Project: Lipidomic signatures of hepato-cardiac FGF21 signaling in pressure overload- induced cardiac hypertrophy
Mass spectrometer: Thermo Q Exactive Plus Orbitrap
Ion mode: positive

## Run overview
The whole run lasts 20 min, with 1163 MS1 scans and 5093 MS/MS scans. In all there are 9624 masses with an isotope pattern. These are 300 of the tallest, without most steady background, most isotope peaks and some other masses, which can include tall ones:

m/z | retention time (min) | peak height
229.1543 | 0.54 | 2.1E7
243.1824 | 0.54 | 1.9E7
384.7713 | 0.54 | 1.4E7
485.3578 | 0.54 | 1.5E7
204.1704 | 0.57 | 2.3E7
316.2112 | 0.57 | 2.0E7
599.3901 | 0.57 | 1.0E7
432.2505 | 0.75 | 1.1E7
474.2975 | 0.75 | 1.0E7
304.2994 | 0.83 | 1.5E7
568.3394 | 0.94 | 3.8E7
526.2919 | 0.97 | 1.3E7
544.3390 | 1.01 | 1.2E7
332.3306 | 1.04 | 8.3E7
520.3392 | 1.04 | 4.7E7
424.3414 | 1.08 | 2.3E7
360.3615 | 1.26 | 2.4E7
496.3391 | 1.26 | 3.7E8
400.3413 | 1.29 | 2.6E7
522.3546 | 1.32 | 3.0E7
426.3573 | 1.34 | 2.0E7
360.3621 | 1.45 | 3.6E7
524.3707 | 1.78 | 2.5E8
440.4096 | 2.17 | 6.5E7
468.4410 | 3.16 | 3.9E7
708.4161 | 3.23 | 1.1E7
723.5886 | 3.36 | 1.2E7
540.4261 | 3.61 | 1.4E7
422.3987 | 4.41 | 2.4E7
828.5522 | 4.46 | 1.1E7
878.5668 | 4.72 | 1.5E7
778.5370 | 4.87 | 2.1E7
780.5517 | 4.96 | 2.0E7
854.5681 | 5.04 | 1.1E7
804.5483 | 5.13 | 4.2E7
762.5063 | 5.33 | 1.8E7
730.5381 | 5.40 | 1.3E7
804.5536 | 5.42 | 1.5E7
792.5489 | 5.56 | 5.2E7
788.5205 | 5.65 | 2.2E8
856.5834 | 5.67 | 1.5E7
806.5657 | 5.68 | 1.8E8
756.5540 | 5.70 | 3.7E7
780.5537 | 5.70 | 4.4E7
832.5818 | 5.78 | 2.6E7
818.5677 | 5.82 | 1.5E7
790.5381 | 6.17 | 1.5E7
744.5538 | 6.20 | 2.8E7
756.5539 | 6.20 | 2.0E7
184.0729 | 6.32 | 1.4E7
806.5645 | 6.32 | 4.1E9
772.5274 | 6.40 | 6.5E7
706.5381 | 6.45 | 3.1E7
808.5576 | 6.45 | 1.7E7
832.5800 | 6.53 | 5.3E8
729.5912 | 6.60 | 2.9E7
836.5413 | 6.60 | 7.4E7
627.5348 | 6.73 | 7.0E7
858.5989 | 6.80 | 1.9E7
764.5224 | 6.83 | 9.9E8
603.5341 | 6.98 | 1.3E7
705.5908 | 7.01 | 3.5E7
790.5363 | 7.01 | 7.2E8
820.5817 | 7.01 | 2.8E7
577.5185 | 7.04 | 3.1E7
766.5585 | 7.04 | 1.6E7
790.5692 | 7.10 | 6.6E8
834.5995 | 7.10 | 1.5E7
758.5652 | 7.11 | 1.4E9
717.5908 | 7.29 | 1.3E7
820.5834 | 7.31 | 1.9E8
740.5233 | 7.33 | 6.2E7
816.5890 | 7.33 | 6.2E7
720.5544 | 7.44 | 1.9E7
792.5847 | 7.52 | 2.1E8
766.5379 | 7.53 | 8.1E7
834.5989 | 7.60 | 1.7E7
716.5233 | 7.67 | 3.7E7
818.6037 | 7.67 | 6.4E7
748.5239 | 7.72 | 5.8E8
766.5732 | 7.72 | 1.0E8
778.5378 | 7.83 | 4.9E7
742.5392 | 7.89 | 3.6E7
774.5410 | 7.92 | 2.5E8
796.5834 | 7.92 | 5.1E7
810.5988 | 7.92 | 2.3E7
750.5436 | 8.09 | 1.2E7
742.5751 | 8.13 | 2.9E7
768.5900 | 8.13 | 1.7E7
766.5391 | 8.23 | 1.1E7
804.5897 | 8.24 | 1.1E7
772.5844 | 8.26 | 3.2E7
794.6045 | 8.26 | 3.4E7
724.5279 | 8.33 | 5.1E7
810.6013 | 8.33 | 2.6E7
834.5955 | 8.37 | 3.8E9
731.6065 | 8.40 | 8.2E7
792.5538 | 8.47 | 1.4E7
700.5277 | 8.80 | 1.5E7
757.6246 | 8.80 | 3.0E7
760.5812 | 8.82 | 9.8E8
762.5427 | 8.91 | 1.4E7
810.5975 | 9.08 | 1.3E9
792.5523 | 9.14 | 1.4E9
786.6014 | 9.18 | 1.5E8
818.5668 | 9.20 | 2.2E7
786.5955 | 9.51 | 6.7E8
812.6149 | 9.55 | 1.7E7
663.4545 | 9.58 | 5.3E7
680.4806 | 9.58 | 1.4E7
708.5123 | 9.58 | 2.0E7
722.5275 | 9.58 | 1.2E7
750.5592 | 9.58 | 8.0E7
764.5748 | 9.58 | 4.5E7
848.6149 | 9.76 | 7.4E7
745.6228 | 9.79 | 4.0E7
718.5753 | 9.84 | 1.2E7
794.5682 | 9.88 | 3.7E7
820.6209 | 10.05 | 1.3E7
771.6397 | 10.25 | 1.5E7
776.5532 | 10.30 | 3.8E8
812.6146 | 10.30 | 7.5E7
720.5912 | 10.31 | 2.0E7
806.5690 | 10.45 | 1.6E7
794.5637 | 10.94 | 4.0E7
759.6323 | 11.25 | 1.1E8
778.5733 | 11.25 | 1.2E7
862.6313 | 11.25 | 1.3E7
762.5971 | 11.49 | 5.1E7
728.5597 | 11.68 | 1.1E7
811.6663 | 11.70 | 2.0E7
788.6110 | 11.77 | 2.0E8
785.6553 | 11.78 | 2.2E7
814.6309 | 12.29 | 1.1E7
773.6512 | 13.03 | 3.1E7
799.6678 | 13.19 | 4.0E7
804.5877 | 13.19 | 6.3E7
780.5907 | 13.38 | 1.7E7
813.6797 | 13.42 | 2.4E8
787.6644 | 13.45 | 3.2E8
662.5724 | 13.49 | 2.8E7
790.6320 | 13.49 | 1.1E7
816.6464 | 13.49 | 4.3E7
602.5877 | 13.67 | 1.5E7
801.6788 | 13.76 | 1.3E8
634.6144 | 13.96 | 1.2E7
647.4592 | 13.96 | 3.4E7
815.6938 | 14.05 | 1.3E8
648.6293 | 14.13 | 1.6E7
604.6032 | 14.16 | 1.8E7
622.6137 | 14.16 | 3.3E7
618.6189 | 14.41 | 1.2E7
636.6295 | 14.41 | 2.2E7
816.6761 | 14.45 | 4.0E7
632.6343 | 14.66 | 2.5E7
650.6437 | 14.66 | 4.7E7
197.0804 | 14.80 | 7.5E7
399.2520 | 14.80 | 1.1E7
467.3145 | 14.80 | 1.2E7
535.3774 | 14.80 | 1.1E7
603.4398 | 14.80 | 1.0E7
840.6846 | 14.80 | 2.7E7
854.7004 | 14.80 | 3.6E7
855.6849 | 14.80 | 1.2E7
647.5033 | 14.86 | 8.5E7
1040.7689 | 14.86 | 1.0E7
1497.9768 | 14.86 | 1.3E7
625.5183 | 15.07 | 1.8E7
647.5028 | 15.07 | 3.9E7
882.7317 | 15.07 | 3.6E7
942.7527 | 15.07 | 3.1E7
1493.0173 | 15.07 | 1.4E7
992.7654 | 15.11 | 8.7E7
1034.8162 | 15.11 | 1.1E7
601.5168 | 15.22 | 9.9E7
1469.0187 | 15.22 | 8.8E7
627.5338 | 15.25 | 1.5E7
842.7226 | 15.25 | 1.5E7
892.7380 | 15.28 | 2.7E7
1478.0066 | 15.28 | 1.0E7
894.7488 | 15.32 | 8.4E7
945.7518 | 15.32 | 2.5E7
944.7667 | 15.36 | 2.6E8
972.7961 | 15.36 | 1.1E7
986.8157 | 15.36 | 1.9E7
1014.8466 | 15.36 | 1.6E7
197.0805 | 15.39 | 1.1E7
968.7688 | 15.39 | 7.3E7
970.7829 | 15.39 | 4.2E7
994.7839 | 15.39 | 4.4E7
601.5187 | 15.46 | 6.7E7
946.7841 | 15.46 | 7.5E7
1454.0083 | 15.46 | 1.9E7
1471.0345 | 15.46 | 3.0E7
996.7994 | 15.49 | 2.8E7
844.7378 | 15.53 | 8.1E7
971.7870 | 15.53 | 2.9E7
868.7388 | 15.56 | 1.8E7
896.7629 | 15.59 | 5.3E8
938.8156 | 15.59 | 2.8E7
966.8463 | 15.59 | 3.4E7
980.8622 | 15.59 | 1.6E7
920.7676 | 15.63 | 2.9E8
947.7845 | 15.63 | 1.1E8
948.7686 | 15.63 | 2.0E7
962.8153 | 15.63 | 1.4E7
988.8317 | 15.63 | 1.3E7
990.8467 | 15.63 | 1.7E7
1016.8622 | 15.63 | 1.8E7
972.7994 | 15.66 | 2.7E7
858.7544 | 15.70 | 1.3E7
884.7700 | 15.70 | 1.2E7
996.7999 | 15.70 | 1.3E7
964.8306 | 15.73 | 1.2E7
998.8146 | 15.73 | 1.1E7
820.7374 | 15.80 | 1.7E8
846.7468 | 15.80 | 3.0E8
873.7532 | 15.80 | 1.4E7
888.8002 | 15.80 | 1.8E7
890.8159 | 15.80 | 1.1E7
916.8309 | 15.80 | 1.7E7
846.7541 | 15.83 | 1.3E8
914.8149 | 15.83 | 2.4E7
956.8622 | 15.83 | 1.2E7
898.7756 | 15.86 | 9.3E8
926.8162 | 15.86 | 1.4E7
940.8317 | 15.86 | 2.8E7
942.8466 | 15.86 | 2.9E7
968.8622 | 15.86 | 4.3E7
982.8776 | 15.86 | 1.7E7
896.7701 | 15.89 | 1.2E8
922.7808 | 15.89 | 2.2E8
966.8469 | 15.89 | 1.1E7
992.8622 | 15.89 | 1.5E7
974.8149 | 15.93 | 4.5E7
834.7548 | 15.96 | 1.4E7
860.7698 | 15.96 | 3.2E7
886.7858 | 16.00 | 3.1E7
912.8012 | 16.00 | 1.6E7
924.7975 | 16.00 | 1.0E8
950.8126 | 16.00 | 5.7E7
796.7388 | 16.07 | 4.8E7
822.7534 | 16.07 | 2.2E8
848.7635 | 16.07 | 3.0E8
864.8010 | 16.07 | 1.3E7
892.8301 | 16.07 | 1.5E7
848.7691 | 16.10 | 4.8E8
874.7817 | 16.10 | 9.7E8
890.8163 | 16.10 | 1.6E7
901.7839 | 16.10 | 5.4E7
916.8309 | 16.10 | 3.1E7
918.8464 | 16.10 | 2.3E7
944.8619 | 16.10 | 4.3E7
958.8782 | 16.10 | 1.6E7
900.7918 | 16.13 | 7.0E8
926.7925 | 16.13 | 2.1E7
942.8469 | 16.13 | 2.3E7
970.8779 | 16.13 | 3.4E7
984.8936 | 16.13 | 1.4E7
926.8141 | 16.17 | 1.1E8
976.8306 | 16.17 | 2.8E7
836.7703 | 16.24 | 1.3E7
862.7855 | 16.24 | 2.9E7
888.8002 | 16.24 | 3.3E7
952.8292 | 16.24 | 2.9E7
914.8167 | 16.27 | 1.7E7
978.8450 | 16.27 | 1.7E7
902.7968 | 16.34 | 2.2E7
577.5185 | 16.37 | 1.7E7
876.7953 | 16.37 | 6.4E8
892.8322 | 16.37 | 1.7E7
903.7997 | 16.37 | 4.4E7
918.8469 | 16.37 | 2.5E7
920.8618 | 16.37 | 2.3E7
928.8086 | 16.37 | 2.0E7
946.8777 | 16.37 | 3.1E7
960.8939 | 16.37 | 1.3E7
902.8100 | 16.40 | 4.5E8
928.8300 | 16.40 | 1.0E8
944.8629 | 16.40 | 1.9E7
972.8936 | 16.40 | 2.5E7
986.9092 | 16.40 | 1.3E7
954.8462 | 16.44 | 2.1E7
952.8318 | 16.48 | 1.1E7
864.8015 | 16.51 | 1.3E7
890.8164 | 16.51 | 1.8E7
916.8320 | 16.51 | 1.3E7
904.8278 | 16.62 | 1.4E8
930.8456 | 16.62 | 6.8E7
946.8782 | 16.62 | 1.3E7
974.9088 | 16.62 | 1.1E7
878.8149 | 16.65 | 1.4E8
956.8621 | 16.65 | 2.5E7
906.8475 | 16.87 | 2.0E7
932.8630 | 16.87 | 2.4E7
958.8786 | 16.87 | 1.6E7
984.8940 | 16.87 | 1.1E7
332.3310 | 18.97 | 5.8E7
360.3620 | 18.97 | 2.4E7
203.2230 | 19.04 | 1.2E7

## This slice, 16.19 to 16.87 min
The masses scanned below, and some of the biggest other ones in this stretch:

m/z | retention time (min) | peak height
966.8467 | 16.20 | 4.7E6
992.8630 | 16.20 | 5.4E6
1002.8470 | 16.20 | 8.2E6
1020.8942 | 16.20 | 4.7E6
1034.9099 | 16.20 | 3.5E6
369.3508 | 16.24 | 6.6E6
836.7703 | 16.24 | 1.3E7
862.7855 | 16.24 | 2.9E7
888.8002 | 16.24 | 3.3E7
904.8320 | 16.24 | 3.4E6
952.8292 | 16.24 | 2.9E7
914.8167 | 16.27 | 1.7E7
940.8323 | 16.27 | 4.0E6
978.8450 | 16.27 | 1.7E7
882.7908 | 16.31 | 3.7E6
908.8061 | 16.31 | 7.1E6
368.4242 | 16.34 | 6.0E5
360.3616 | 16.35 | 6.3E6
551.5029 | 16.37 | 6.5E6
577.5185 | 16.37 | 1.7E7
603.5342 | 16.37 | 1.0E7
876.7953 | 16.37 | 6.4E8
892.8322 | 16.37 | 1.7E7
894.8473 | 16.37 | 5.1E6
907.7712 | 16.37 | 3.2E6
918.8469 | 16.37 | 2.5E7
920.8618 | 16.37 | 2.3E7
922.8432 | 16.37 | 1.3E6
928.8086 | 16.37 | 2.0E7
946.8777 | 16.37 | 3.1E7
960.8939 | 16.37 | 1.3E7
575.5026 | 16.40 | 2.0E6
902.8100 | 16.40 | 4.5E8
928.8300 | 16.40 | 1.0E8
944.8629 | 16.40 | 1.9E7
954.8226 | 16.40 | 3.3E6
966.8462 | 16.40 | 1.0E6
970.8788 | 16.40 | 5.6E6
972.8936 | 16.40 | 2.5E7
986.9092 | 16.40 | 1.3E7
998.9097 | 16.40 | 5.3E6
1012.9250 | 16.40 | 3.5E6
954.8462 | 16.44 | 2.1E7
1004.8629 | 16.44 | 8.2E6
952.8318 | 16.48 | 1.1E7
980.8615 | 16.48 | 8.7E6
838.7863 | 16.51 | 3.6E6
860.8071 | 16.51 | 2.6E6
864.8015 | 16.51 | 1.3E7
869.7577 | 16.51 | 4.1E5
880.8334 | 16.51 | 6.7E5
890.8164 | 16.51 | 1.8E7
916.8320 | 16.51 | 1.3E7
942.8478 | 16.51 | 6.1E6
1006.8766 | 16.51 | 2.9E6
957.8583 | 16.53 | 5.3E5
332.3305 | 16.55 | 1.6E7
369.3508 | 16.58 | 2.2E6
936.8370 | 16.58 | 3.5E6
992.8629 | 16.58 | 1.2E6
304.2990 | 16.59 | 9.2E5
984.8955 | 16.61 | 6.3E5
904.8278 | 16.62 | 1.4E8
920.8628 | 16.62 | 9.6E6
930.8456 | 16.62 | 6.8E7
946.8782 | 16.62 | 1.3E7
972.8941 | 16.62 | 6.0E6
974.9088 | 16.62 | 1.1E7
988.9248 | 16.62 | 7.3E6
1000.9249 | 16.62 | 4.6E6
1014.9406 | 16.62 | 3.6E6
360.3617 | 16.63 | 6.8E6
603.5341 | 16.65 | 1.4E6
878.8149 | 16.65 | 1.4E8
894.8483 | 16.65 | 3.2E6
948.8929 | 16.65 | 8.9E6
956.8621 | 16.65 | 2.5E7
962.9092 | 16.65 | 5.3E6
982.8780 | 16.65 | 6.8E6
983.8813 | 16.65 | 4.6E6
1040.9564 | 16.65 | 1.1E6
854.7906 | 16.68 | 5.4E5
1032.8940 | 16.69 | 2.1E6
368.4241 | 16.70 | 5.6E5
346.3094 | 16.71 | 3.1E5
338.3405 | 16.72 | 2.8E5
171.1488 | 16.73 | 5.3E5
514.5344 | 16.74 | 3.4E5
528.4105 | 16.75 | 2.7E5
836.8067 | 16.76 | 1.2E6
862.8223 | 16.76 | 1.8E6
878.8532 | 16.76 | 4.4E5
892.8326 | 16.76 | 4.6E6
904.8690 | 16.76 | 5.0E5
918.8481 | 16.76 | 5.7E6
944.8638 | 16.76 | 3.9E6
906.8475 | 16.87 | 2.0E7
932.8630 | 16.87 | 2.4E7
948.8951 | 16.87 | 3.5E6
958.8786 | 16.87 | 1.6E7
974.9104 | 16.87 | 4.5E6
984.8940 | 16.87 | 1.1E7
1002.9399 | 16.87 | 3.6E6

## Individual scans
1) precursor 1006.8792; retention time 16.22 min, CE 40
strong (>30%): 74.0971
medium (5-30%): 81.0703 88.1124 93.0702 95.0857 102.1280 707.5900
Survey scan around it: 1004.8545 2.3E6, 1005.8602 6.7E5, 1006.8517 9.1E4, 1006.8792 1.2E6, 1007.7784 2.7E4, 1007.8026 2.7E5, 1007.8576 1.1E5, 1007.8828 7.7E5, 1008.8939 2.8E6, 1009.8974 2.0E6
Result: The ion is C65H116NO6+.
Peak formulas, by exact mass: 81.0703 = C6H9+; 93.0702 = C7H9+; 95.0857 = C7H11+

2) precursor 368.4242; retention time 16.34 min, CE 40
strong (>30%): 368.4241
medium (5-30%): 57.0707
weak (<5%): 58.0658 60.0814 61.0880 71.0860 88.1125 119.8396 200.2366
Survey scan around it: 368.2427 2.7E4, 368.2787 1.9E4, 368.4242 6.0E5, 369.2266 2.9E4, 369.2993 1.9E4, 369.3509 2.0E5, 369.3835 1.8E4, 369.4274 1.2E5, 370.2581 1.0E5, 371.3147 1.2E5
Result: The ion is C25H54N+.
Peak formulas, by exact mass: 57.0707 = C4H9+; 58.0658 = C3H8N+; 60.0814 = C3H10N+; 71.0860 = C5H11+; 88.1125 = C5H14N+; 368.4241 = precursor

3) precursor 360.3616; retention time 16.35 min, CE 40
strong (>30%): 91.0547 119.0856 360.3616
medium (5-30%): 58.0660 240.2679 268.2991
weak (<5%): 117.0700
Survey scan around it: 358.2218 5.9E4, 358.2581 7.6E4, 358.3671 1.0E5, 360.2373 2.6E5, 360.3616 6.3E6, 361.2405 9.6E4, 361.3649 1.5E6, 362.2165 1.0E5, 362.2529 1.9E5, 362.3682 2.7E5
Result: The ion is C25H46N+. Likely class: Benzene and substituted derivatives.
Peak formulas, by exact mass: 58.0660 = C3H8N+; 91.0547 = C7H7+; 117.0700 = C9H9+; 119.0856 = C9H11+; 360.3616 = precursor

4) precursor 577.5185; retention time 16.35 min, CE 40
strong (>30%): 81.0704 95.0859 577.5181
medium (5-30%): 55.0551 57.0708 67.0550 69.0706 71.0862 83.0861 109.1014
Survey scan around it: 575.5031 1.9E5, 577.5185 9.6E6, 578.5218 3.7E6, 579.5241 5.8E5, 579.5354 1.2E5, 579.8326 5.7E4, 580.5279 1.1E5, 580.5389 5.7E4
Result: The ion is C37H69O4+.
Peak formulas, by exact mass: 55.0551 = C4H7+; 57.0708 = C4H9+; 67.0550 = C5H7+; 69.0706 = C5H9+; 71.0862 = C5H11+; 81.0704 = C6H9+; 83.0861 = C6H11+; 95.0859 = C7H11+; 109.1014 = C8H13+; 577.5181 = precursor

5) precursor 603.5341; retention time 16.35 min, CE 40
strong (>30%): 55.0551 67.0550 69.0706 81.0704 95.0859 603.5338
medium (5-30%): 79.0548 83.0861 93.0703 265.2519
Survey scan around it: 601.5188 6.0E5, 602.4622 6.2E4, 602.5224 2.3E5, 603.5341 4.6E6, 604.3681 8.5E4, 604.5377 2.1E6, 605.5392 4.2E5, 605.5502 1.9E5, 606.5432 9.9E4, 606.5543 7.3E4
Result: The ion is C39H71O4+.
Peak formulas, by exact mass: 55.0551 = C4H7+; 67.0550 = C5H7+; 69.0706 = C5H9+; 79.0548 = C6H7+; 81.0704 = C6H9+; 83.0861 = C6H11+; 93.0703 = C7H9+; 95.0859 = C7H11+; 265.2519 = C18H33O+; 603.5338 = precursor

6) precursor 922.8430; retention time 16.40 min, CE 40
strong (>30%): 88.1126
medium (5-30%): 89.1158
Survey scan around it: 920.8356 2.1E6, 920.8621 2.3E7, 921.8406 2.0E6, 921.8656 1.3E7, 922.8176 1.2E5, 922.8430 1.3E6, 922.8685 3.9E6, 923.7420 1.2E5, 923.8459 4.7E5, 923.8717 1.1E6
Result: A weak lead: HexCer 51:0;O2, C57H113NO8, [M+H-H2O]+. The spectrum may be mixed.
Peak formulas, by exact mass: 88.1126 = C5H14N+

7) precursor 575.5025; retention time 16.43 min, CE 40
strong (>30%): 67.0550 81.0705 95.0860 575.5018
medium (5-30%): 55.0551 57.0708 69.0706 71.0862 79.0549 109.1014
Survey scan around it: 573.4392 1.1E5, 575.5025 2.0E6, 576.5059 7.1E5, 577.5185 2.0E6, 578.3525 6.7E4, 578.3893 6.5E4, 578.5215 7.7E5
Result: The ion is C37H67O4+. Likely class: Glycerolipids.
Peak formulas, by exact mass: 55.0551 = C4H7+; 57.0708 = C4H9+; 67.0550 = C5H7+; 69.0706 = C5H9+; 71.0862 = C5H11+; 79.0549 = C6H7+; 81.0705 = C6H9+; 95.0860 = C7H11+; 109.1014 = C8H13+; 575.5018 = precursor

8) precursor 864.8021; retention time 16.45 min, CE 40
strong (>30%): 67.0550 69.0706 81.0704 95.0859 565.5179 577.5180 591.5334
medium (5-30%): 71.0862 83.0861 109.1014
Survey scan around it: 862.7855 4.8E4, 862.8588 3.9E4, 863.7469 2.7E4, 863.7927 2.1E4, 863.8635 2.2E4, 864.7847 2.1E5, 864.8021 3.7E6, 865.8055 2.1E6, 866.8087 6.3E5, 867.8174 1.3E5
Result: Level 3: TG 51:1 | C54H102O6 | [M+NH4]+. Sum composition; the individual chains are not resolved.
Peak formulas, by exact mass: 67.0550 = C5H7+; 69.0706 = C5H9+; 71.0862 = C5H11+; 81.0704 = C6H9+; 83.0861 = C6H11+; 95.0859 = C7H11+; 109.1014 = C8H13+; 565.5179 = C36H69O4+; 577.5180 = C37H69O4+; 591.5334 = C38H71O4+

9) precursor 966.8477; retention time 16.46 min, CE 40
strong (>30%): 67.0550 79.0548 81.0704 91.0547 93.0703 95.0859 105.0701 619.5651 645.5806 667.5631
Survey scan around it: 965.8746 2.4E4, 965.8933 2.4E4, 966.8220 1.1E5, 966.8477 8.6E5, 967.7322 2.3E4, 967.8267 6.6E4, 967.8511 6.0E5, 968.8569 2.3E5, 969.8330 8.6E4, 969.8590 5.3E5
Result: The ion is C62H112NO6+.
Peak formulas, by exact mass: 67.0550 = C5H7+; 79.0548 = C6H7+; 81.0704 = C6H9+; 91.0547 = C7H7+; 93.0703 = C7H9+; 95.0859 = C7H11+; 105.0701 = C8H9+; 619.5651 = C40H75O4+; 645.5806 = C42H77O4+

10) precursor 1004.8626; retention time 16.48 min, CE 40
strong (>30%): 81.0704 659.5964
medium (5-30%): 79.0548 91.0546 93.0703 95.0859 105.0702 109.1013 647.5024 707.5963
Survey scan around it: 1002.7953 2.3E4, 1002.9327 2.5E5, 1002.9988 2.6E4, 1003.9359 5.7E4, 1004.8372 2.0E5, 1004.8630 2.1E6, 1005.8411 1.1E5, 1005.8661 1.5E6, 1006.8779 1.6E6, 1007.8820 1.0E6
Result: Level 3: TG 62:8 | C65H110O6 | [M+NH4]+.
Peak formulas, by exact mass: 79.0548 = C6H7+; 81.0704 = C6H9+; 91.0546 = C7H7+; 93.0703 = C7H9+; 95.0859 = C7H11+; 105.0702 = C8H9+; 109.1013 = C8H13+; 647.5024 = C43H67O4+; 659.5964 = C43H79O4+; 707.5963 = C47H79O4+

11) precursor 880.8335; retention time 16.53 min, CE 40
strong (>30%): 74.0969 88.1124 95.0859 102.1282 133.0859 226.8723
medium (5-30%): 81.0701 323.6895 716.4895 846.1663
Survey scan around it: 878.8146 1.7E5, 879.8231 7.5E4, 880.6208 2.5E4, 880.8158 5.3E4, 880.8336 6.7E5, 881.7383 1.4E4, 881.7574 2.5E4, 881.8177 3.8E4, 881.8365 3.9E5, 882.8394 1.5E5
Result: Ion formula probably C55H110NO6+.
Peak formulas, by exact mass: 81.0701 = C6H9+; 95.0859 = C7H11+

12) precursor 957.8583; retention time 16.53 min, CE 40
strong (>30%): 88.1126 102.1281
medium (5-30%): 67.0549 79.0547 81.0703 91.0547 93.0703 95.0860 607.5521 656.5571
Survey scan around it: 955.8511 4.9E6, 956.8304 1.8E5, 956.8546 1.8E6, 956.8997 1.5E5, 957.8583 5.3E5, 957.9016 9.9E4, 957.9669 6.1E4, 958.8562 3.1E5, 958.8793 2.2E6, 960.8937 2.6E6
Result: The ion is C60H113N2O6+. Another ion of the same compound would help confirm this.
Peak formulas, by exact mass: 67.0549 = C5H7+; 79.0547 = C6H7+; 81.0703 = C6H9+; 88.1126 = C5H14N+; 91.0547 = C7H7+; 93.0703 = C7H9+; 95.0860 = C7H11+; 102.1281 = C6H16N+

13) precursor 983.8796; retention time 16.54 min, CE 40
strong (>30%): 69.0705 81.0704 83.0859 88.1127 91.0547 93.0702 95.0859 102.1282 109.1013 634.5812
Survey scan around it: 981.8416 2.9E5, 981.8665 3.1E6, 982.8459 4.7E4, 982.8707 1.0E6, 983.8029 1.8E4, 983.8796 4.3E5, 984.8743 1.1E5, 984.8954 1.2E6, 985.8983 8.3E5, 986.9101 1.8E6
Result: The ion is C62H115N2O6+. Another ion of the same compound would help confirm this.
Peak formulas, by exact mass: 69.0705 = C5H9+; 81.0704 = C6H9+; 83.0859 = C6H11+; 88.1127 = C5H14N+; 91.0547 = C7H7+; 93.0702 = C7H9+; 95.0859 = C7H11+; 102.1282 = C6H16N+; 109.1013 = C8H13+; 634.5812 = C40H76NO4+

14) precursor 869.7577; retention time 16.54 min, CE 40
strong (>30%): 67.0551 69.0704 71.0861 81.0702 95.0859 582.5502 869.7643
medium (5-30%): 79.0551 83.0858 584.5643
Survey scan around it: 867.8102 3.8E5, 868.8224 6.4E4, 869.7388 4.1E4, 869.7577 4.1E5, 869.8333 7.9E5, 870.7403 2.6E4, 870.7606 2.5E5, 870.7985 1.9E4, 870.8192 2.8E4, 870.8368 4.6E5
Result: Appears at about the same time as scan 8, and together they fit one molecule, C54H102O6, as [M+NH4]+ there and [M+Na]+ here. That would make the ion C54H102NaO6+.
Peak formulas, by exact mass: 67.0551 = C5H7+; 69.0704 = C5H9+; 71.0861 = C5H11+; 79.0551 = C6H7+; 81.0702 = C6H9+; 83.0858 = C6H11+; 95.0859 = C7H11+; 869.7643 = precursor

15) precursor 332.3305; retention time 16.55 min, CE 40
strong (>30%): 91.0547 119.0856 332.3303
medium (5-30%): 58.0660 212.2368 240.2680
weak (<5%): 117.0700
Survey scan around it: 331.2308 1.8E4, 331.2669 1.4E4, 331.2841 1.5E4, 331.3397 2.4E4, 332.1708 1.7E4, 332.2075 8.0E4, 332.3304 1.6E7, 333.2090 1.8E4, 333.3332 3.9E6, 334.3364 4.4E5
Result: Ion formula probably C23H42N+.
Peak formulas, by exact mass: 58.0660 = C3H8N+; 91.0547 = C7H7+; 117.0700 = C9H9+; 119.0856 = C9H11+; 212.2368 = C14H30N+ (C9H12 lost); 240.2680 = C16H34N+ (C7H8 lost); 332.3303 = precursor
Possible structures for C23H42N [M]+ (probability): dodecyl-[(4-ethylphenyl)methyl]-dimethylazanium, CCCCCCCCCCCC[N+](C)(C)Cc1ccc(CC)cc1 0.27; Benzyl-dimethyl-tetradecylammonium, CCCCCCCCCCCCCC[N+](C)(C)Cc1ccccc1 0.08; dodecyl-dimethyl-(1-phenylpropan-2-yl)azanium, CCCCCCCCCCCC[N+](C)(C)C(C)Cc1ccccc1 0.06; none of these 0.59

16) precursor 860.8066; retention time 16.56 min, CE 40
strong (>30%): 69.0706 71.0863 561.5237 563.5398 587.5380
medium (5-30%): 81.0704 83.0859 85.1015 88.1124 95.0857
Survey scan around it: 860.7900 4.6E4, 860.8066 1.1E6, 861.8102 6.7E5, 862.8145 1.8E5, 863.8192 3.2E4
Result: The ion is C55H106NO5+. Likely class: Glycerolipids.
Peak formulas, by exact mass: 69.0706 = C5H9+; 71.0863 = C5H11+; 81.0704 = C6H9+; 83.0859 = C6H11+; 85.1015 = C6H13+; 95.0857 = C7H11+; 561.5237 = C37H69O3+; 563.5398 = C37H71O3+

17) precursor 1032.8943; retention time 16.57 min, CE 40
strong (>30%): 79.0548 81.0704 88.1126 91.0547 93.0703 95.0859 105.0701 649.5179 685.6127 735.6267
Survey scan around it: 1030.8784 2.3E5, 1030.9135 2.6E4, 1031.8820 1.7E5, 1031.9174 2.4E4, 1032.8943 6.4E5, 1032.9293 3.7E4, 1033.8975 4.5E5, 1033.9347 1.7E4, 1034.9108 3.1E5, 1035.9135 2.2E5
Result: The ion is C65H119NNaO6+. Another ion of the same compound would help confirm this.
Peak formulas, by exact mass: 79.0548 = C6H7+; 81.0704 = C6H9+; 88.1126 = C5H14N+; 91.0547 = C7H7+; 93.0703 = C7H9+; 95.0859 = C7H11+; 105.0701 = C8H9+; 649.5179 = C41H70NaO4+

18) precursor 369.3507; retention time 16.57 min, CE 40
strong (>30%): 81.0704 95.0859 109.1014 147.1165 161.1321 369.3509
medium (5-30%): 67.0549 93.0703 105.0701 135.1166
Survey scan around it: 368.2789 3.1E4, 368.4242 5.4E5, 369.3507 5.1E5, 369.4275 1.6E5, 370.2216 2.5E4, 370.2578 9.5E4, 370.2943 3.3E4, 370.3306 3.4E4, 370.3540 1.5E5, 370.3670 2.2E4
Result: The ion is C27H45+. Likely class: Steroids and steroid derivatives.
Peak formulas, by exact mass: 67.0549 = C5H7+; 81.0704 = C6H9+; 93.0703 = C7H9+; 95.0859 = C7H11+; 105.0701 = C8H9+; 109.1014 = C8H13+; 135.1166 = C10H15+; 147.1165 = C11H15+; 161.1321 = C12H17+; 369.3509 = precursor

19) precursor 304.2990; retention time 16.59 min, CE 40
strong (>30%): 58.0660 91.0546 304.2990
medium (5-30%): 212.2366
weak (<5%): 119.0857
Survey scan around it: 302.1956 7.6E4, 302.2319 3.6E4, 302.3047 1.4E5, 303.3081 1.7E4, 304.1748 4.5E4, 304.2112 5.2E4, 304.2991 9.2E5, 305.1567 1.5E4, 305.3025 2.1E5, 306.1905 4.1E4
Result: Benzododecinium, CCCCCCCCCCCC[N+](C)(C)Cc1ccccc1 or a close isomer (C21H38N, [M]+). Likely class: Benzene and substituted derivatives.
Peak formulas, by exact mass: 58.0660 = C3H8N+; 91.0546 = C7H7+; 119.0857 = C9H11+ (C12H27N lost); 304.2990 = precursor

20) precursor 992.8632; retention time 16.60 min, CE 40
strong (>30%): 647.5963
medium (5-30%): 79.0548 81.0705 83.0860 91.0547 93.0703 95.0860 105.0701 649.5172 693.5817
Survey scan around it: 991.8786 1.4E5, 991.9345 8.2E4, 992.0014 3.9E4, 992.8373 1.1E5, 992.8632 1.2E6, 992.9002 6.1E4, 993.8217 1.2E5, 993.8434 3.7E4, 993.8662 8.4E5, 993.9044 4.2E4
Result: Lipid: TG 61:7 (C64H110O6, [M+NH4]+). Sum composition; the individual chains are not resolved.
Peak formulas, by exact mass: 79.0548 = C6H7+; 81.0705 = C6H9+; 83.0860 = C6H11+; 91.0547 = C7H7+; 93.0703 = C7H9+; 95.0860 = C7H11+; 105.0701 = C8H9+; 647.5963 = C42H79O4+; 693.5817 = C46H77O4+

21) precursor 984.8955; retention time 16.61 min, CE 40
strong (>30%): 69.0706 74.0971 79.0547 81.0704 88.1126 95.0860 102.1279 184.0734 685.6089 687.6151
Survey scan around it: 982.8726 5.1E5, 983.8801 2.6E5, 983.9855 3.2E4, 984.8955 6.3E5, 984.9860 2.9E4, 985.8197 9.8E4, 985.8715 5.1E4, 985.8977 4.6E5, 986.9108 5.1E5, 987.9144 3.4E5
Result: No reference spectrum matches. No confident formula. By mass alone: 102.1279 C6H16N+, 95.0860 C7H11+, 88.1126 C5H14N+, 81.0704 C6H9+, 79.0547 C6H7+, 74.0971 C4H12N+, 69.0706 C5H9+.

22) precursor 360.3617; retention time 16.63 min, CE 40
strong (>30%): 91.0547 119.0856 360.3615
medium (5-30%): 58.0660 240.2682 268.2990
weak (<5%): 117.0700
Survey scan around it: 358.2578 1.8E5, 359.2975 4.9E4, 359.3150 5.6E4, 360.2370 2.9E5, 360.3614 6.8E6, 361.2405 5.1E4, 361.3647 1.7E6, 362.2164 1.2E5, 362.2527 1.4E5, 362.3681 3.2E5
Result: Likely formula C25H46N ([M]+, ion C25H46N+).
Peak formulas, by exact mass: 58.0660 = C3H8N+; 91.0547 = C7H7+; 117.0700 = C9H9+; 119.0856 = C9H11+; 240.2682 = C16H34N+ (C9H12 lost); 360.3615 = precursor
Possible structures for C25H46N [M]+ (probability): (4-ethylphenyl)methyl-dimethyl-tetradecylazanium, CCCCCCCCCCCCCC[N+](C)(C)Cc1ccc(CC)cc1 0.49; Cetalkonium, CCCCCCCCCCCCCCCC[N+](C)(C)Cc1ccccc1 0.13; none of these 0.38

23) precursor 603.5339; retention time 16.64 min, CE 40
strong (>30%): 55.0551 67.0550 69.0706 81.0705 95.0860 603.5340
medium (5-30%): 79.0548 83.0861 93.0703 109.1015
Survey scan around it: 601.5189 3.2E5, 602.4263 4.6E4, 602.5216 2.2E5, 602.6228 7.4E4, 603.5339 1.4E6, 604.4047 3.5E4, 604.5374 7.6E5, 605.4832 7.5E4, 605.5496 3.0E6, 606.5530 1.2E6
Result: The ion is C39H71O4+.
Peak formulas, by exact mass: 55.0551 = C4H7+; 67.0550 = C5H7+; 69.0706 = C5H9+; 79.0548 = C6H7+; 81.0705 = C6H9+; 83.0861 = C6H11+; 93.0703 = C7H9+; 95.0860 = C7H11+; 109.1015 = C8H13+; 603.5340 = precursor

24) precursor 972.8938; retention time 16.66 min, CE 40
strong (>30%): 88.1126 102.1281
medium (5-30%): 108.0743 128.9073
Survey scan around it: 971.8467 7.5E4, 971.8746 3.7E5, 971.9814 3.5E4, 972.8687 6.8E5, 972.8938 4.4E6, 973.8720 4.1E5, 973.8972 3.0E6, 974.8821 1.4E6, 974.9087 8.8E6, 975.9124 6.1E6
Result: The ion is C62H118NO6+.

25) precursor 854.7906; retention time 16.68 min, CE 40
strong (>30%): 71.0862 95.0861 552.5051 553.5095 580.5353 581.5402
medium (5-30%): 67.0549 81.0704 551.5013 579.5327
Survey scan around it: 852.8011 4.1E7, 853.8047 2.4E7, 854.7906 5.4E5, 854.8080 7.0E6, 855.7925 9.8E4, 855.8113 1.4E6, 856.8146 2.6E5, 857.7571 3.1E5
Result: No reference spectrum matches. No confident formula. By mass alone: 95.0861 C7H11+, 81.0704 C6H9+, 71.0862 C5H11+, 67.0549 C5H7+. The spectrum may be mixed.

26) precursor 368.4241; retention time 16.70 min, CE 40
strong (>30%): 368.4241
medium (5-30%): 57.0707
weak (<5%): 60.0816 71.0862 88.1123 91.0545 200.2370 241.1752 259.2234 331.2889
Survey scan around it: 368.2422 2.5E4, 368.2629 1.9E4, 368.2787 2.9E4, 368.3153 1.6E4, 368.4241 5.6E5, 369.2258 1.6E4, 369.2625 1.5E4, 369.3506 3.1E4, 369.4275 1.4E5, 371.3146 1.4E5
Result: The ion is C25H54N+.
Peak formulas, by exact mass: 57.0707 = C4H9+; 60.0816 = C3H10N+; 71.0862 = C5H11+; 88.1123 = C5H14N+; 200.2370 = C13H30N+ (C12H24 lost); 368.4241 = precursor

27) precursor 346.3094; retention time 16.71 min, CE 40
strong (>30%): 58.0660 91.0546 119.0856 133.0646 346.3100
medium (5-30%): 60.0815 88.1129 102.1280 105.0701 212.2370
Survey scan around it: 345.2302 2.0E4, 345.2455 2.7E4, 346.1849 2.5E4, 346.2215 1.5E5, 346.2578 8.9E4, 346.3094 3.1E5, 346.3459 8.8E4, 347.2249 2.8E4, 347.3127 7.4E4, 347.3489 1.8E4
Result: The ion is C23H40NO+.
Peak formulas, by exact mass: 58.0660 = C3H8N+; 60.0815 = C3H10N+; 88.1129 = C5H14N+; 91.0546 = C7H7+; 102.1280 = C6H16N+; 105.0701 = C8H9+; 119.0856 = C9H11+; 133.0646 = C9H9O+; 212.2370 = C14H30N+ (C9H10O lost); 346.3100 = precursor

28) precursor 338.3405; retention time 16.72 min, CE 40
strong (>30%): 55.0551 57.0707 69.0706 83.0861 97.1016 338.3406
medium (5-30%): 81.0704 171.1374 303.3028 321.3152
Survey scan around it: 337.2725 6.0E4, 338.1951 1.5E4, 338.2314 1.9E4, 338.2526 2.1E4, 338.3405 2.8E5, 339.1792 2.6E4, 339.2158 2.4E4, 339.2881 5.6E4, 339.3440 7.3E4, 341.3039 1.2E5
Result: The ion is C22H44NO+.
Peak formulas, by exact mass: 55.0551 = C4H7+; 57.0707 = C4H9+; 69.0706 = C5H9+; 81.0704 = C6H9+; 83.0861 = C6H11+; 97.1016 = C7H13+; 321.3152 = C22H41O+ (NH3 lost); 338.3406 = precursor

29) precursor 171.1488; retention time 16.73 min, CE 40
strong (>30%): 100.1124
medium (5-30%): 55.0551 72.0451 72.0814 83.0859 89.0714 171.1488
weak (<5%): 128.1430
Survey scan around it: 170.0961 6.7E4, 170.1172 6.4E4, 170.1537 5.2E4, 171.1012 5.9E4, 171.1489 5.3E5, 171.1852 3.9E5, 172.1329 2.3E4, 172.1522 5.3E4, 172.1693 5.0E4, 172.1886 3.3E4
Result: Likely formula C9H18N2O ([M+H]+, ion C9H19N2O+).
Peak formulas, by exact mass: 55.0551 = C4H7+ (C5H12N2O lost); 72.0451 = C3H6NO+ (C6H13N lost); 72.0814 = C4H10N+ (C5H9NO lost); 83.0859 = C6H11+ (C3H8N2O lost); 89.0714 = C3H9N2O+ (C6H10 lost); 100.1124 = C6H14N+ (C3H5NO lost); 128.1430 = C8H18N+ (HNCO lost); 171.1488 = precursor
Possible structures for C9H18N2O [M+H]+ (probability): 3-amino-N-cyclohexylpropanamide, NCCC(=O)NC1CCCCC1 0.04; 1-Cyclohexyl-3-ethylurea, CCNC(=O)NC1CCCCC1 0.04; 2-amino-N-cyclohexylpropanamide, CC(N)C(=O)NC1CCCCC1 0.03; none of these 0.89

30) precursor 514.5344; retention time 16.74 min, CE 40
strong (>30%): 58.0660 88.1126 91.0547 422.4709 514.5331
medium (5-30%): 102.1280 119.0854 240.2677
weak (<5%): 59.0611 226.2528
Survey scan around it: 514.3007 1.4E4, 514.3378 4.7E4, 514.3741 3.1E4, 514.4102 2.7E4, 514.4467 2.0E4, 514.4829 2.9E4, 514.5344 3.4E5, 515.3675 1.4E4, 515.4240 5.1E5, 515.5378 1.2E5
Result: Likely formula C36H68N ([M]+, ion C36H68N+).
Peak formulas, by exact mass: 58.0660 = C3H8N+; 88.1126 = C5H14N+; 91.0547 = C7H7+; 102.1280 = C6H16N+; 119.0854 = C9H11+; 226.2528 = C15H32N+; 514.5331 = precursor

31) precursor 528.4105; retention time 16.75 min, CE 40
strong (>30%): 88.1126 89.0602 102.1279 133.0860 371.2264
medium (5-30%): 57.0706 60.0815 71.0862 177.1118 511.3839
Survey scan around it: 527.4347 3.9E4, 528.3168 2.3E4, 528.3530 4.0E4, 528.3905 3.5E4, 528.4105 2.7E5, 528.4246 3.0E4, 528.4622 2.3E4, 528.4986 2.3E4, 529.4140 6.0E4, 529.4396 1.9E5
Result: The ion is C26H58NO9+.
Peak formulas, by exact mass: 57.0706 = C4H9+; 71.0862 = C5H11+; 89.0602 = C4H9O2+; 133.0860 = C6H13O3+; 177.1118 = C8H17O4+; 511.3839 = C26H55O9+ (NH3 lost)

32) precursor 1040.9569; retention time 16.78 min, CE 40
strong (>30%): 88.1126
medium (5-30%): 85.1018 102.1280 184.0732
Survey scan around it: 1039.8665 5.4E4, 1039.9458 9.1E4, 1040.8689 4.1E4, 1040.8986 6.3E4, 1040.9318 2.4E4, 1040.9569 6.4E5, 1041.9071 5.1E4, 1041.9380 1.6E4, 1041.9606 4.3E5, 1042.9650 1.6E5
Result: Ion formula probably C67H126NO6+. Likely class: Glycerolipids.
Peak formulas, by exact mass: 85.1018 = C6H13+

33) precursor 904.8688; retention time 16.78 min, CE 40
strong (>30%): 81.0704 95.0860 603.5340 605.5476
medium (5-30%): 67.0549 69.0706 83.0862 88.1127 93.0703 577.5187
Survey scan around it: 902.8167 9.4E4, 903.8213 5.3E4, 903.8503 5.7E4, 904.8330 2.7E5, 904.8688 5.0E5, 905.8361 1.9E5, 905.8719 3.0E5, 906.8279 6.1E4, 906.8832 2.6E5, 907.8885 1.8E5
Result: Ion formula probably C58H114NO5+. Another ion of the same compound would help confirm this.
Peak formulas, by exact mass: 67.0549 = C5H7+; 69.0706 = C5H9+; 81.0704 = C6H9+; 83.0862 = C6H11+; 88.1127 = C5H14N+; 93.0703 = C7H9+; 95.0860 = C7H11+; 577.5187 = C37H69O4+

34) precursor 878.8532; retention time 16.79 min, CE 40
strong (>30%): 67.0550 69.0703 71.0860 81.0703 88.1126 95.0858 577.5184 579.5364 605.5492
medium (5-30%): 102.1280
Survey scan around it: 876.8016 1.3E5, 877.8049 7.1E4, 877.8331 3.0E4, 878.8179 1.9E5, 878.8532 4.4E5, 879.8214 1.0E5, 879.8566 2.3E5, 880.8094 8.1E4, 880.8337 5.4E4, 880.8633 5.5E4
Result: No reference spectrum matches. No confident formula. By mass alone: 102.1280 C6H16N+, 95.0858 C7H11+, 88.1126 C5H14N+, 81.0703 C6H9+, 71.0860 C5H11+, 69.0703 C5H9+, 67.0550 C5H7+.

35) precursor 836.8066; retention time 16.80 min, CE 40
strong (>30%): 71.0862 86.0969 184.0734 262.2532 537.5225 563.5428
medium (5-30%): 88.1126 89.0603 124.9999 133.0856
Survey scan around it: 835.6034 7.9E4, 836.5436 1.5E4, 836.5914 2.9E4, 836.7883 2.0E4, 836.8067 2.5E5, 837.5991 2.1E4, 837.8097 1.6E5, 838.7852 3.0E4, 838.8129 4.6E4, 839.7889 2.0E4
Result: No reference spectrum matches. No confident formula. By mass alone: 89.0603 C4H9O2+, 88.1126 C5H14N+, 86.0969 C5H12N+, 71.0862 C5H11+.

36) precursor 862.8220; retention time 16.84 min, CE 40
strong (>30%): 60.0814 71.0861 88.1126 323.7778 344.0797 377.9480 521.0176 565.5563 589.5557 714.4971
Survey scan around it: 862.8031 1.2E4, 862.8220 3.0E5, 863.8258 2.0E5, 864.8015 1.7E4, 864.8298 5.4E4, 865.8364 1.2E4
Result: Ion formula probably C55H108NO5+.
Peak formulas, by exact mass: 71.0861 = C5H11+; 565.5563 = C37H73O3+; 589.5557 = C39H73O3+

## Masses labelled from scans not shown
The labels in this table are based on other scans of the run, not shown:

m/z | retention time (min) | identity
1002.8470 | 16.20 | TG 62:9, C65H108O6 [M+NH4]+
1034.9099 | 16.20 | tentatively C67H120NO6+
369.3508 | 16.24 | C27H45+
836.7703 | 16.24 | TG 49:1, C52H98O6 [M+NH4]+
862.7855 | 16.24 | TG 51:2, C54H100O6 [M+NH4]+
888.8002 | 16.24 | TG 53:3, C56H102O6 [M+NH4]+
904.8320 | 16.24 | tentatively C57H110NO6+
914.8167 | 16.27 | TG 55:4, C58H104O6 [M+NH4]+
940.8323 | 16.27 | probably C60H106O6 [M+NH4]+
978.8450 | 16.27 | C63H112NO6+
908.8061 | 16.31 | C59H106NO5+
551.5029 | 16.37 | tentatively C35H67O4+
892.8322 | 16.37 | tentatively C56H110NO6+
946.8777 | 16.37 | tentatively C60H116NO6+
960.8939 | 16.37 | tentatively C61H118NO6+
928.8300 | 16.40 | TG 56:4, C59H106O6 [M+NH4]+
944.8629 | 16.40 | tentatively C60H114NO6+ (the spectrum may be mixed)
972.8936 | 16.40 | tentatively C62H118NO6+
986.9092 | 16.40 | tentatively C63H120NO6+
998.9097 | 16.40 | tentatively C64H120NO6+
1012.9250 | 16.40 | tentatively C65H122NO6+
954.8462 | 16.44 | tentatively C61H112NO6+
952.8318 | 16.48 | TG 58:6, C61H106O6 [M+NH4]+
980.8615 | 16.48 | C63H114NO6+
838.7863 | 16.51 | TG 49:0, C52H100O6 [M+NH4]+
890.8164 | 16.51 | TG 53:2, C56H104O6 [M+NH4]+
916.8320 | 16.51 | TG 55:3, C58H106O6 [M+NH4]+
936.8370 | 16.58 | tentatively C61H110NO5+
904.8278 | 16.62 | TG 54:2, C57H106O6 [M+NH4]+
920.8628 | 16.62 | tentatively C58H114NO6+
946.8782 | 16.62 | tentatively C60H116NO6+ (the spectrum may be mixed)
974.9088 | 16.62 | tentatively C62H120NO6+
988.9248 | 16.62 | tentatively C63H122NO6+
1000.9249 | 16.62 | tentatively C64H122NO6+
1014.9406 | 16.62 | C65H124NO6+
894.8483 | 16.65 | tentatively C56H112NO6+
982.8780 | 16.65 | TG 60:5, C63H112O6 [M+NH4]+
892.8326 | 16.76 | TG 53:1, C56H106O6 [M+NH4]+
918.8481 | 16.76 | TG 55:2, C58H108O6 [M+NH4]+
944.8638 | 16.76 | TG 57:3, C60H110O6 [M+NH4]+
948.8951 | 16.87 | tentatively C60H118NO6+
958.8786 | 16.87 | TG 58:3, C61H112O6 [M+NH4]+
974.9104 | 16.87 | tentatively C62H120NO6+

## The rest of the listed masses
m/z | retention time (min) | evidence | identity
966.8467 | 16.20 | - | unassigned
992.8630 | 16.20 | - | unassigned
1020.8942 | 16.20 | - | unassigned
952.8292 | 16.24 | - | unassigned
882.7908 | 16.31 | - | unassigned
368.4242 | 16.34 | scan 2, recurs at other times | C25H54N+ (perhaps background, or a peak's tail)
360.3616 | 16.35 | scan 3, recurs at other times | C25H46N+ (perhaps background, or a peak's tail)
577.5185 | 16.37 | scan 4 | C37H69O4+
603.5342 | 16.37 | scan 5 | C39H71O4+
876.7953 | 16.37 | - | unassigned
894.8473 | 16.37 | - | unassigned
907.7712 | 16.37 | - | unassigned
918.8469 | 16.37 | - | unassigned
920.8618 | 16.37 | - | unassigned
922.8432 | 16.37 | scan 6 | tentatively HexCer 51:0;O2, C57H113NO8 [M+H-H2O]+ (the spectrum may be mixed)
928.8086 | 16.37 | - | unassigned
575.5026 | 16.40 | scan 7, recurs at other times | C37H67O4+ (perhaps background, or a peak's tail)
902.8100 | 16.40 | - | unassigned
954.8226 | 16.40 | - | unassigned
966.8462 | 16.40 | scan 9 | C62H112NO6+
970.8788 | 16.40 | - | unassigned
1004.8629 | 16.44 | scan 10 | TG 62:8, C65H110O6 [M+NH4]+
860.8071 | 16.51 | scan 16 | C55H106NO5+
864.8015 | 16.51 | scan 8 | TG 51:1, C54H102O6 [M+NH4]+
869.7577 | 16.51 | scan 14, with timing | probably [M+Na]+ of the molecule that gives 864.8015 (TG 51:1)
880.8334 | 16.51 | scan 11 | tentatively C55H110NO6+
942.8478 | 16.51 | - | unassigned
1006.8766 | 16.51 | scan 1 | C65H116NO6+
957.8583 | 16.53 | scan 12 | probably C60H113N2O6+
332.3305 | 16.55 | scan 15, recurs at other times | tentatively C23H42N+ (perhaps background, or a peak's tail)
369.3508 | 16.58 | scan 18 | C27H45+
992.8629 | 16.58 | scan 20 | TG 61:7, C64H110O6 [M+NH4]+
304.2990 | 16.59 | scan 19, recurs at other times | Benzododecinium or an isomer, C21H38N [M]+, usually a lab contaminant (perhaps background, or a peak's tail)
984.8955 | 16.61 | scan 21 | unassigned
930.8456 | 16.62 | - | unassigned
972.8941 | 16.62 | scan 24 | C62H118NO6+
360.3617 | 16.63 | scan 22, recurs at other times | probably C25H46N [M]+ (perhaps background, or a peak's tail)
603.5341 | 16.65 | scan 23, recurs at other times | C39H71O4+ (perhaps background, or a peak's tail)
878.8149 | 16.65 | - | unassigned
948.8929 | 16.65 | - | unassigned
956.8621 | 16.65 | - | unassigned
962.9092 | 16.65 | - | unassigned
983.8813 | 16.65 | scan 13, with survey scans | probably an isotope peak of 982.8780, and not the ion that its scan alone suggests
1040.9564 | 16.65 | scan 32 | tentatively C67H126NO6+
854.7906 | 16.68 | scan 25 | unassigned
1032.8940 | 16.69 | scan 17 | probably C65H119NNaO6+
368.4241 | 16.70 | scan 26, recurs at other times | C25H54N+ (perhaps background, or a peak's tail)
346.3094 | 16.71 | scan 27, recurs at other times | C23H40NO+ (perhaps background, or a peak's tail)
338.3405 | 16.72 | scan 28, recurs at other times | C22H44NO+ (perhaps background, or a peak's tail)
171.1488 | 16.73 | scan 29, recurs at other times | probably C9H18N2O [M+H]+ (perhaps background, or a peak's tail)
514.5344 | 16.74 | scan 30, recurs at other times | probably C36H68N [M]+ (perhaps background, or a peak's tail)
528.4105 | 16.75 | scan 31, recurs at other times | C26H58NO9+ (perhaps background, or a peak's tail)
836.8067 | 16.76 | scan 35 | unassigned
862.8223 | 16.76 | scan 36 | tentatively C55H108NO5+
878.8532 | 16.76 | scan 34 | unassigned
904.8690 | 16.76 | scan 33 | tentatively C58H114NO5+
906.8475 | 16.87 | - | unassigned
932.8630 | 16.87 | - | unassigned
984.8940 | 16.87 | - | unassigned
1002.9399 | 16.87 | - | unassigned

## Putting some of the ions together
- At 16.51 min, 2 masses probably come from one molecule, TG 51:1 (C54H102O6): 864.8015 [M+NH4]+ and 869.7577 [M+Na]+.